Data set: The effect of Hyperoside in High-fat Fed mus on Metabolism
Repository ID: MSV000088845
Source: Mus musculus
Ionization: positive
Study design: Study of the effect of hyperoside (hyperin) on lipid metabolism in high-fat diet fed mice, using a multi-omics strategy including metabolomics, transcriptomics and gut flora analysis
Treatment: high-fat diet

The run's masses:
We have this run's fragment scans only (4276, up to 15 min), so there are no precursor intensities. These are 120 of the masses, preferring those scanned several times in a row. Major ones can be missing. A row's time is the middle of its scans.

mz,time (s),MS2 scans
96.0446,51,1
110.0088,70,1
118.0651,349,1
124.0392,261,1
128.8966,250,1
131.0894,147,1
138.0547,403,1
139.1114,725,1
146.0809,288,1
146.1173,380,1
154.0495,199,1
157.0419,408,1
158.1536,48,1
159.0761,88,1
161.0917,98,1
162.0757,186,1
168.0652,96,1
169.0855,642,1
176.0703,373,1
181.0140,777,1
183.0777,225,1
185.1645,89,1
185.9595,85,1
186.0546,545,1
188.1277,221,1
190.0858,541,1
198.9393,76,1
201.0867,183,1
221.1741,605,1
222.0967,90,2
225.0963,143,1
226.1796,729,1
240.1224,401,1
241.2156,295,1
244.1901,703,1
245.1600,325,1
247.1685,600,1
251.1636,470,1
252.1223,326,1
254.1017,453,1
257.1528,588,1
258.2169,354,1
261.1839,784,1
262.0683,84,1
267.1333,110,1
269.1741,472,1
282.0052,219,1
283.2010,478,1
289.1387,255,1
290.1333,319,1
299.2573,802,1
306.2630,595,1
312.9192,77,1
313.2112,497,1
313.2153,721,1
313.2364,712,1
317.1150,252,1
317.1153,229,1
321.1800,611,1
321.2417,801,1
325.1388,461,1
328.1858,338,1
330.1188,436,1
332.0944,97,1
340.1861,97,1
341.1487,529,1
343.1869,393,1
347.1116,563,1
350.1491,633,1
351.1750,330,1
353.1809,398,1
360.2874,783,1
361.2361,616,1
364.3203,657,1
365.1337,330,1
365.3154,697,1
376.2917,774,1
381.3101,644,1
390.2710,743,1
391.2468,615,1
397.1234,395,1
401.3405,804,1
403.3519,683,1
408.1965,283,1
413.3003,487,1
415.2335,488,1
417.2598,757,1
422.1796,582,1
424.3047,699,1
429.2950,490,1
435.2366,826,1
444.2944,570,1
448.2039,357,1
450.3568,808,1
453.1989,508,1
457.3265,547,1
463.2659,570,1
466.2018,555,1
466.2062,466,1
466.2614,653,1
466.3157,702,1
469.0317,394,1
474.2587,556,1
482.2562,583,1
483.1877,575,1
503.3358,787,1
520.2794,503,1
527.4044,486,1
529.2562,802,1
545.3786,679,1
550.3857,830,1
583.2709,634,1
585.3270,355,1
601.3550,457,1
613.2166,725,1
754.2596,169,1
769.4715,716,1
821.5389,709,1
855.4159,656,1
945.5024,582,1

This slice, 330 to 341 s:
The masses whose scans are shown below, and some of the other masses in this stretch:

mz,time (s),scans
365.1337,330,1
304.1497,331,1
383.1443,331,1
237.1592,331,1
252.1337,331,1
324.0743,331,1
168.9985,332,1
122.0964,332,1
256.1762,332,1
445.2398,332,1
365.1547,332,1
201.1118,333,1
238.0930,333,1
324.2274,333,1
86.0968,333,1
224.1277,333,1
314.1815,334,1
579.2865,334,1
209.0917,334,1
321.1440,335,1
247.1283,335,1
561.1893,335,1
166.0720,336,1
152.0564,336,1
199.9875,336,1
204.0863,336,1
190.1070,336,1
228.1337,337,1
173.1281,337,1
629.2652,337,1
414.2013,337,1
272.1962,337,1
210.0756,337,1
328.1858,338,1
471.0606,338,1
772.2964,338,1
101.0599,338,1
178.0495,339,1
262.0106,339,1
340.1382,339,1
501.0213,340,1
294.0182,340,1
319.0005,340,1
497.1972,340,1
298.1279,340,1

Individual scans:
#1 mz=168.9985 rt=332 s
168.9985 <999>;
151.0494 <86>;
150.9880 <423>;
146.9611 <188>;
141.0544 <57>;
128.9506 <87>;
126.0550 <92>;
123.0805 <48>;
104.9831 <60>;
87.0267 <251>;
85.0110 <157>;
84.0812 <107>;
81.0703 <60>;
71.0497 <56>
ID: Losses from the precursor: H2O to 150.9880, CH2O2 + H2O to 104.9831.

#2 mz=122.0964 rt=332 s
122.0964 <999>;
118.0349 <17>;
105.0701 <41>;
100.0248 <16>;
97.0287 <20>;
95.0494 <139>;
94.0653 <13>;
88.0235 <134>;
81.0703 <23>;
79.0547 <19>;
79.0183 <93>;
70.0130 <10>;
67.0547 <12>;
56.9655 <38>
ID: Best ion formula, uncertain: C8H12N+. The call may need more than this one scan.

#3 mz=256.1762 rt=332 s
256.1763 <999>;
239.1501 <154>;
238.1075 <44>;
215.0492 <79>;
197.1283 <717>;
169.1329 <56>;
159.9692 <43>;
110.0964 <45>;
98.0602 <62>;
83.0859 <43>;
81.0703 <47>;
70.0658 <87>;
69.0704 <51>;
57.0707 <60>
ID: C11H22N5O2+; most likely C11H21N5O2 as [M+H]+. No structure assigned. (p = 0.76). Likely class: Carboxylic acids and derivatives.
Chance of each structure for C11H21N5O2 [M+H]+:
NC(N)=NCCCCNC(=O)C1CCCN1C=O 0.10
CC(C)C1NC(=O)C(CCCNC(=N)N)NC1=O (in silico) 0.05
not listed 0.85

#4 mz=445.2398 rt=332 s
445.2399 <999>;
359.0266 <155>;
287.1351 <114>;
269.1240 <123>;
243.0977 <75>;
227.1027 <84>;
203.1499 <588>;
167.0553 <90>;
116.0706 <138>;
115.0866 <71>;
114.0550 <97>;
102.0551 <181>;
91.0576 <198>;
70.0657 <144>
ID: Fragments with one fitting formula: 116.0706 C5H10NO2+, 115.0866 C5H11N2O+, 114.0550 C5H8NO2+, 102.0551 C4H8NO2+.

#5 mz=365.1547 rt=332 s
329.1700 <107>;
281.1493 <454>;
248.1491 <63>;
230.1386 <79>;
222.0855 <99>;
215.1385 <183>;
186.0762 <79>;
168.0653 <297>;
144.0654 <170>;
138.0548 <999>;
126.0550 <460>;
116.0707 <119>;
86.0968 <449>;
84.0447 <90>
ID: Fragment formulas: 138.0548 C7H8NO2+, 126.0550 C6H8NO2+. C14H25N2O9+; most likely C14H24N2O9 as [M+H]+. No structure assigned. (p = 0.95) Likely class: Organooxygen compounds.

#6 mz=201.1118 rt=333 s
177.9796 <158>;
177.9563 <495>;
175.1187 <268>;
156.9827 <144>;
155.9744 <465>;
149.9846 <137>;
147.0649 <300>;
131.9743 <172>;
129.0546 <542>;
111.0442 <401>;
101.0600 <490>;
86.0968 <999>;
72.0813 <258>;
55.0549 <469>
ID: Losses from the precursor: C6H10O4 to 55.0549. Fragments with one fitting formula: 147.0649 C6H11O4+, 129.0546 C6H9O3+, 111.0442 C6H7O2+, 101.0600 C5H9O2+.

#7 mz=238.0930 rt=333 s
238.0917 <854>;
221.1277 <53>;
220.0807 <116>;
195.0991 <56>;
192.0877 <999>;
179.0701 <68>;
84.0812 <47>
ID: Losses from the precursor: CH2O2 to 192.0877.

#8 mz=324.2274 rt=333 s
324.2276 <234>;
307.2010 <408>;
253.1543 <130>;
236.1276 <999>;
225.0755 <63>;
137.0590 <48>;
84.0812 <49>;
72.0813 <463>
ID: Assigned product ions: 307.2010 C17H27N2O3+, 236.1276 C13H18NO3+, 72.0813 C4H10N+. C17H30N3O3+; most likely C17H29N3O3 as [M+H]+. No structure assigned. (p = 0.96). Likely class: Phenols.
Chance of each structure for C17H29N3O3 [M+H]+:
COc1cc(CCC(=O)NCCCNCCCCN)ccc1O (in silico) 0.19
COc1cc(CCC(=O)NCCCCNCCCN)ccc1O (in silico) 0.03
not listed 0.78

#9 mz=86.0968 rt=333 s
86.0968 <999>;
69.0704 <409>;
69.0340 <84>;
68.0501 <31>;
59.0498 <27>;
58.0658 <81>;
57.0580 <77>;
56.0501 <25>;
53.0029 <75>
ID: Losses from the precursor: NH3 to 69.0704, C2H4 to 58.0658.

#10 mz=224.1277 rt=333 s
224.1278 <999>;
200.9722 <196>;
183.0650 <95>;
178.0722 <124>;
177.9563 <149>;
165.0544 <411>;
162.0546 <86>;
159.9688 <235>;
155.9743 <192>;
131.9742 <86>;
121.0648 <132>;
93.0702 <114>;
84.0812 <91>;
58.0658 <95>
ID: Fragment formulas: 165.0544 C9H9O3+, 121.0648 C8H9O+, 93.0702 C7H9+. Best ion formula, uncertain: C12H18NO3+.

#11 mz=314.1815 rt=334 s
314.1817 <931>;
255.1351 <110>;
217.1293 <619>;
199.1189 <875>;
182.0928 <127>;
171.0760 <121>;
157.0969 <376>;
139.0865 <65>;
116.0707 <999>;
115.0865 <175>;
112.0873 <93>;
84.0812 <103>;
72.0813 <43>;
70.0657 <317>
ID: Assigned product ions: 217.1293 C8H17N4O3+, 199.1189 C8H15N4O2+, 116.0707 C5H10NO2+. C13H24N5O4+; most likely C13H23N5O4 as [M+H]+. No structure assigned. (p = 0.98). Likely class: Polypeptides.
Chance of each structure for C13H23N5O4 [M+H]+:
CC(=O)NC(CCCNC(=N)N)C(=O)N1CCCC1C(=O)O (in silico) 0.21
not listed 0.79

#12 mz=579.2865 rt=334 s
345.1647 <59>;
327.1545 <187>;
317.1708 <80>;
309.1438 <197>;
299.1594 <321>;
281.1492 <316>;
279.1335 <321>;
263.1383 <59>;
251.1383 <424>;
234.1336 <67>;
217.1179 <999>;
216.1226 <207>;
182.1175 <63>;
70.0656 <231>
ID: Ranked ion formulas (unconfirmed): C24H43N4O12+ 0.11.

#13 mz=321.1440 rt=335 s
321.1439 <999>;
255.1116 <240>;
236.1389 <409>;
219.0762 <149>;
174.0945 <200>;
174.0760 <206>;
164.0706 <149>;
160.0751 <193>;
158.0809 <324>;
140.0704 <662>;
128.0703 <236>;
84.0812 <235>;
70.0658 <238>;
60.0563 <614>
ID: Assigned product ions: 158.0809 C7H12NO3+, 140.0704 C7H10NO2+. Best ion formula, uncertain: C16H21N2O5+. (p = 0.66)

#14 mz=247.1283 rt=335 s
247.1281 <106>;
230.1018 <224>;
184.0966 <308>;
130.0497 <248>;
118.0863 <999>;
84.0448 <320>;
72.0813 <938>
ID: Assigned product ions: 184.0966 C9H14NO3+, 118.0863 C5H12NO2+, 84.0448 C4H6NO+, 72.0813 C4H10N+. [M+H]+ of C10H18N2O5, probably gamma-glutamylvaline, CC(C)C(NC(=O)CCC(N)C(=O)O)C(=O)O. (p = 0.71). Likely class: Carboxylic acids and derivatives.
Chance of each structure for C10H18N2O5 [M+H]+:
gamma-glutamylvaline, CC(C)C(NC(=O)CCC(N)C(=O)O)C(=O)O 0.71
2-amino-5-[[(1S)-1-carboxybutyl]amino]-5-oxopentanoic acid, CCCC(NC(=O)CCC(N)C(=O)O)C(=O)O 0.04
not listed 0.25

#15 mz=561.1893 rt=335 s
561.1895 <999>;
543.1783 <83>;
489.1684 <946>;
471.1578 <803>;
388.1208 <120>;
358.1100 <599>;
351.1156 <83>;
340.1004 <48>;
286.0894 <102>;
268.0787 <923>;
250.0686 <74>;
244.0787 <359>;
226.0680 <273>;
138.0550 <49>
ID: Peaks explained: 489.1684 C18H30N2NaO12+, 471.1578 C18H28N2NaO11+, 358.1100 C13H21NNaO9+, 268.0787 C10H15NNaO6+, 244.0787 C8H15NNaO6+, 226.0680 C8H13NNaO5+. [M+Na]+ of C21H34N2O14: (NAG)(DAM)-None, CC(=O)NC1C(OC2C(COC(C)=O)OC(O)C(NC(C)=O)C2OC(C)C(=O)O)OC(CO)C(O)C1O, or an isomer much like it. (p = 0.90). Likely class: Organooxygen compounds.
Chance of each structure for C21H34N2O14 [M+Na]+:
(NAG)(DAM)-None, CC(=O)NC1C(OC2C(COC(C)=O)OC(O)C(NC(C)=O)C2OC(C)C(=O)O)OC(CO)C(O)C1O 0.48
(DAG)(NAM)-None, CC(=O)NC1C(OC2C(CO)OC(O)C(NC(C)=O)C2OC(C)C(=O)O)OC(COC(C)=O)C(O)C1O 0.07
not listed 0.45

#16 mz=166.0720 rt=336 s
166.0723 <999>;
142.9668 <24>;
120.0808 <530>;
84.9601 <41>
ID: Best ion formula, uncertain: C6H8N5O+. The call may need more than this one scan.

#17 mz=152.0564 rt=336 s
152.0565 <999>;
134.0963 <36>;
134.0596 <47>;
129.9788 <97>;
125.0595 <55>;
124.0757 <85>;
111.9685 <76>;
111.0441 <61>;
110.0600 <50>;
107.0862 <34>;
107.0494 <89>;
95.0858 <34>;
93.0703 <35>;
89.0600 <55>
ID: Best ion formula, uncertain: C5H6N5O+. May be an in-source fragment.

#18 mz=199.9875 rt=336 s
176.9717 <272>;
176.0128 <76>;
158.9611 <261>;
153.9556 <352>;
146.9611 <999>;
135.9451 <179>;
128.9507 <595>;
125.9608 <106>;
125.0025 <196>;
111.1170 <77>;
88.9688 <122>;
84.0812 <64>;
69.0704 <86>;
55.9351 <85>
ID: Likely inorganic or metal-containing ion. (p = 0.80)

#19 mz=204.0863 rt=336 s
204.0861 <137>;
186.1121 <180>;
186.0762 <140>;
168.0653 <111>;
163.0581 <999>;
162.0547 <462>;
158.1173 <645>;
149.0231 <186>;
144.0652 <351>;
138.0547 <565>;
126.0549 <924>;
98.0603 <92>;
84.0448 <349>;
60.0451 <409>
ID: Assigned product ions: 138.0547 C7H8NO2+, 126.0549 C6H8NO2+, 60.0451 C2H6NO+. Composition C8H14NO5+; not identified further. (p = 1.00)

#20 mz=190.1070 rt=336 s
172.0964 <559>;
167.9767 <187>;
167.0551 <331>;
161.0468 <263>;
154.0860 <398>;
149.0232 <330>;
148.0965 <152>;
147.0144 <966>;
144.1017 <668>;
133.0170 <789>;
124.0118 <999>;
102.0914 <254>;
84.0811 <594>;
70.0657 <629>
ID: Fragments: 172.0964 C8H14NO3+, 154.0860 C8H12NO2+, 144.1017 C7H14NO2+, 102.0914 C5H12NO+, 84.0811 C5H10N+, 70.0657 C4H8N+. Composition C8H16NO4+; not identified further.

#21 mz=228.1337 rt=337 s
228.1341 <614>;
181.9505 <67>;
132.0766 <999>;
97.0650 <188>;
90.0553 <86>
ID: Best ion formula, uncertain: C10H18N3O3+. The call may need more than this one scan. (p = 0.73)

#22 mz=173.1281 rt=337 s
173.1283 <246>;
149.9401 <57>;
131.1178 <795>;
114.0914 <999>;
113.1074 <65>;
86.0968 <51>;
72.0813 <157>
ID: The precursor loses C2H2O (ketene) to 131.1178. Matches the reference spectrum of N-(4-acetamidobutyl)acetamide. Formula C8H16N2O2, ion [M+H]+, structure CC(=O)NCCCCNC(C)=O. Class: Organic acids and derivatives / Carboxylic acids and derivatives.

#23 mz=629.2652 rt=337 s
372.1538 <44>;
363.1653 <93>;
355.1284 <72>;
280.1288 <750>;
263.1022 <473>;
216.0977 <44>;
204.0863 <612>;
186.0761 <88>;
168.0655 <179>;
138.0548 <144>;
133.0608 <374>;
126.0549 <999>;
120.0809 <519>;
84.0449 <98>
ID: Fragments with one fitting formula: 168.0655 C8H10NO3+, 138.0548 C7H8NO2+, 126.0549 C6H8NO2+, 120.0809 C8H10N+, 84.0449 C4H6NO+.

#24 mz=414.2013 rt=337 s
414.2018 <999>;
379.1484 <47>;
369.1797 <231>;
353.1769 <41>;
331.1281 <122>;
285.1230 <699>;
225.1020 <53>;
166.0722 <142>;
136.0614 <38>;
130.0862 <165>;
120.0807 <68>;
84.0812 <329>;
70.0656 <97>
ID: Best ion formula, uncertain: C22H28N3O5+. (p = 0.64)

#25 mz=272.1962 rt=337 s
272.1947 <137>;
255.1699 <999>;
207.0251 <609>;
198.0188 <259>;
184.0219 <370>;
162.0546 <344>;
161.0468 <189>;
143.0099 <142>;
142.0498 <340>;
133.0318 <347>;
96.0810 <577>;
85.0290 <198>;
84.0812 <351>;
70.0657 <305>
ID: Fragment formulas: 255.1699 C13H23N2O3+, 142.0498 C6H8NO3+, 96.0810 C6H10N+, 84.0812 C5H10N+. C13H26N3O3+; most likely C13H25N3O3 as [M+H]+. No structure assigned. (p = 0.77)

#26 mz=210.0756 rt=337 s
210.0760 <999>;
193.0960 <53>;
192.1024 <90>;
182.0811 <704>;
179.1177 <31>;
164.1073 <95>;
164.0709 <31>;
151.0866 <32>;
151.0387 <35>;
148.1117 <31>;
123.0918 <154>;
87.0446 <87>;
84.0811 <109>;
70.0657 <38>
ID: Assigned product ions: 182.0811 C9H12NO3+, 87.0446 C4H7O2+. C10H12NO4+; most likely C10H11NO4 as [M+H]+. No structure assigned. (p = 0.73)

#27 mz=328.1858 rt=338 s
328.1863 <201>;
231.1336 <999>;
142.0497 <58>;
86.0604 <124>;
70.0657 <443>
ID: Peaks explained: 231.1336 C10H19N2O4+, 86.0604 C4H8NO+, 70.0657 C4H8N+. C15H26N3O5+; most likely C15H25N3O5 as [M+H]+. No structure assigned. (p = 0.98). Likely class: Carboxylic acids and derivatives.
Chance of each structure for C15H25N3O5 [M+H]+:
CC(C)C(NC(=O)C1CC(O)CN1C(=O)C1CCCN1)C(=O)O (in silico) 0.20
not listed 0.80

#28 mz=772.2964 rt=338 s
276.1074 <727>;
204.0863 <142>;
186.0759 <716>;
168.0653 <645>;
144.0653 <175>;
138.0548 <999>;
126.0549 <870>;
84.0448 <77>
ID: Assigned ions: 276.1074 C11H18NO7+, 186.0759 C8H12NO4+, 168.0653 C8H10NO3+, 144.0653 C6H10NO3+, 138.0548 C7H8NO2+, 126.0549 C6H8NO2+. Composition C30H50N3O20+; not identified further. (p = 0.97) Likely class: Organooxygen compounds.

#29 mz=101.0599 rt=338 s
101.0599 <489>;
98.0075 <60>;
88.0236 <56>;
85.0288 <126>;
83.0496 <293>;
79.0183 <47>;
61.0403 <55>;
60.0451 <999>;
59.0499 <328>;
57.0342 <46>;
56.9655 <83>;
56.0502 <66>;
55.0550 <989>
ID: Tentatively 5-valerolactone, O=C1CCCCO1 (C5H8O2, [M+H]+). (p = 0.52).
Chance of each structure for C5H8O2 [M+H]+:
5-valerolactone, O=C1CCCCO1 0.52
pent-3-enoic acid, CC=CCC(=O)O 0.05
Gamma-Valerolactone, CC1CCC(=O)O1 0.05
3,3-Dimethylacrylic acid, CC(C)=CC(=O)O 0.05
not listed 0.33

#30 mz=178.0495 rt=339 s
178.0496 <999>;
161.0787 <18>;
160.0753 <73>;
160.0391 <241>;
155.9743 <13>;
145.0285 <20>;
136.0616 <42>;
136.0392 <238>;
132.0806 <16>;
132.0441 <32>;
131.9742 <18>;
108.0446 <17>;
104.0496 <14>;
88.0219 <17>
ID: Composition C9H8NO3+; not identified further. (p = 1.00).
Chance of each structure for C9H7NO3 [M+H]+:
2-hydroxy-1H-indole-3-carboxylic acid, O=C(O)c1c(O)[nH]c2ccccc12 0.08
ABOA, CC(=O)c1cccc2oc(=O)[nH]c12 0.06
not listed 0.86

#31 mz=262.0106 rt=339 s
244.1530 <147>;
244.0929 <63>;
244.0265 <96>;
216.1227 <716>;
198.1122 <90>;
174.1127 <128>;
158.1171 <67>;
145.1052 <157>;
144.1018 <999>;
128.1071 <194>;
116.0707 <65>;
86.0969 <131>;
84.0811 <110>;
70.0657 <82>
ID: No confident match or formula.

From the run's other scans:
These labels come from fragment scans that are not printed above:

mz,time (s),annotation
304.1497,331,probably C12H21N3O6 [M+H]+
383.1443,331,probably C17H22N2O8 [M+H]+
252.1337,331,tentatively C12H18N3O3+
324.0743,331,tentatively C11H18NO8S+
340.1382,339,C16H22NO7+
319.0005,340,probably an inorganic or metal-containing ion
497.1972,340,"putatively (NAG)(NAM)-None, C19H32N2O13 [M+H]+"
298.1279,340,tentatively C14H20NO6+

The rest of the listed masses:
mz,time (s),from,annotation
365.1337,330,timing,probably [M+H-H2O]+ of the molecule that gives 383.1443 (C17H22N2O8)
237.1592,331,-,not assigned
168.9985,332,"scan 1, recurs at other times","not assigned (perhaps background, or a peak's tail)"
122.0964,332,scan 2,tentatively C8H12N+
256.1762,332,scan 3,probably C11H21N5O2 [M+H]+
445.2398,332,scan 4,not assigned
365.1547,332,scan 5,probably C14H24N2O9 [M+H]+
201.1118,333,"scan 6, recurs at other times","not assigned (perhaps background, or a peak's tail)"
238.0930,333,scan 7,not assigned
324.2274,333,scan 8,probably C17H29N3O3 [M+H]+
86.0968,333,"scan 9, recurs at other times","not assigned (perhaps background, or a peak's tail)"
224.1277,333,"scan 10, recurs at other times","tentatively C12H18NO3+ (perhaps background, or a peak's tail)"
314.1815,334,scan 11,probably C13H23N5O4 [M+H]+
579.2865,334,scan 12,not assigned
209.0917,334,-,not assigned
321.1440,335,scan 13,tentatively C16H21N2O5+
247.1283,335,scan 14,"likely gamma-glutamylvaline, C10H18N2O5 [M+H]+"
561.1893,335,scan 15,"(NAG)(DAM)-None or an isomer, C21H34N2O14 [M+Na]+"
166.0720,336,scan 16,tentatively C6H8N5O+
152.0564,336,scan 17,tentatively C5H6N5O+
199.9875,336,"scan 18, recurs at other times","probably an inorganic or metal-containing ion (perhaps background, or a peak's tail)"
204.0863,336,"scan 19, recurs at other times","C8H14NO5+ (perhaps background, or a peak's tail)"
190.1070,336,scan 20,probably C8H16NO4+
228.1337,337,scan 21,tentatively C10H18N3O3+
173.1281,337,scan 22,"putatively N-(4-acetamidobutyl)acetamide, C8H16N2O2 [M+H]+"
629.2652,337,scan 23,not assigned
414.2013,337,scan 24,tentatively C22H28N3O5+
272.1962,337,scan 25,probably C13H25N3O3 [M+H]+
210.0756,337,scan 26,probably C10H11NO4 [M+H]+
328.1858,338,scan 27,probably C15H25N3O5 [M+H]+
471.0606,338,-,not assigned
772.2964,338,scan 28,C30H50N3O20+
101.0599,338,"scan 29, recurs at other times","tentatively 5-valerolactone, C5H8O2 [M+H]+ (perhaps background, or a peak's tail)"
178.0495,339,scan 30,C9H8NO3+
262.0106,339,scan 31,not assigned
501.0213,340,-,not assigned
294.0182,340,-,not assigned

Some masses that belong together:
- At 331 s, 2 masses probably come from one molecule, C17H22N2O8: 383.1443 [M+H]+ and 365.1337 [M+H-H2O]+.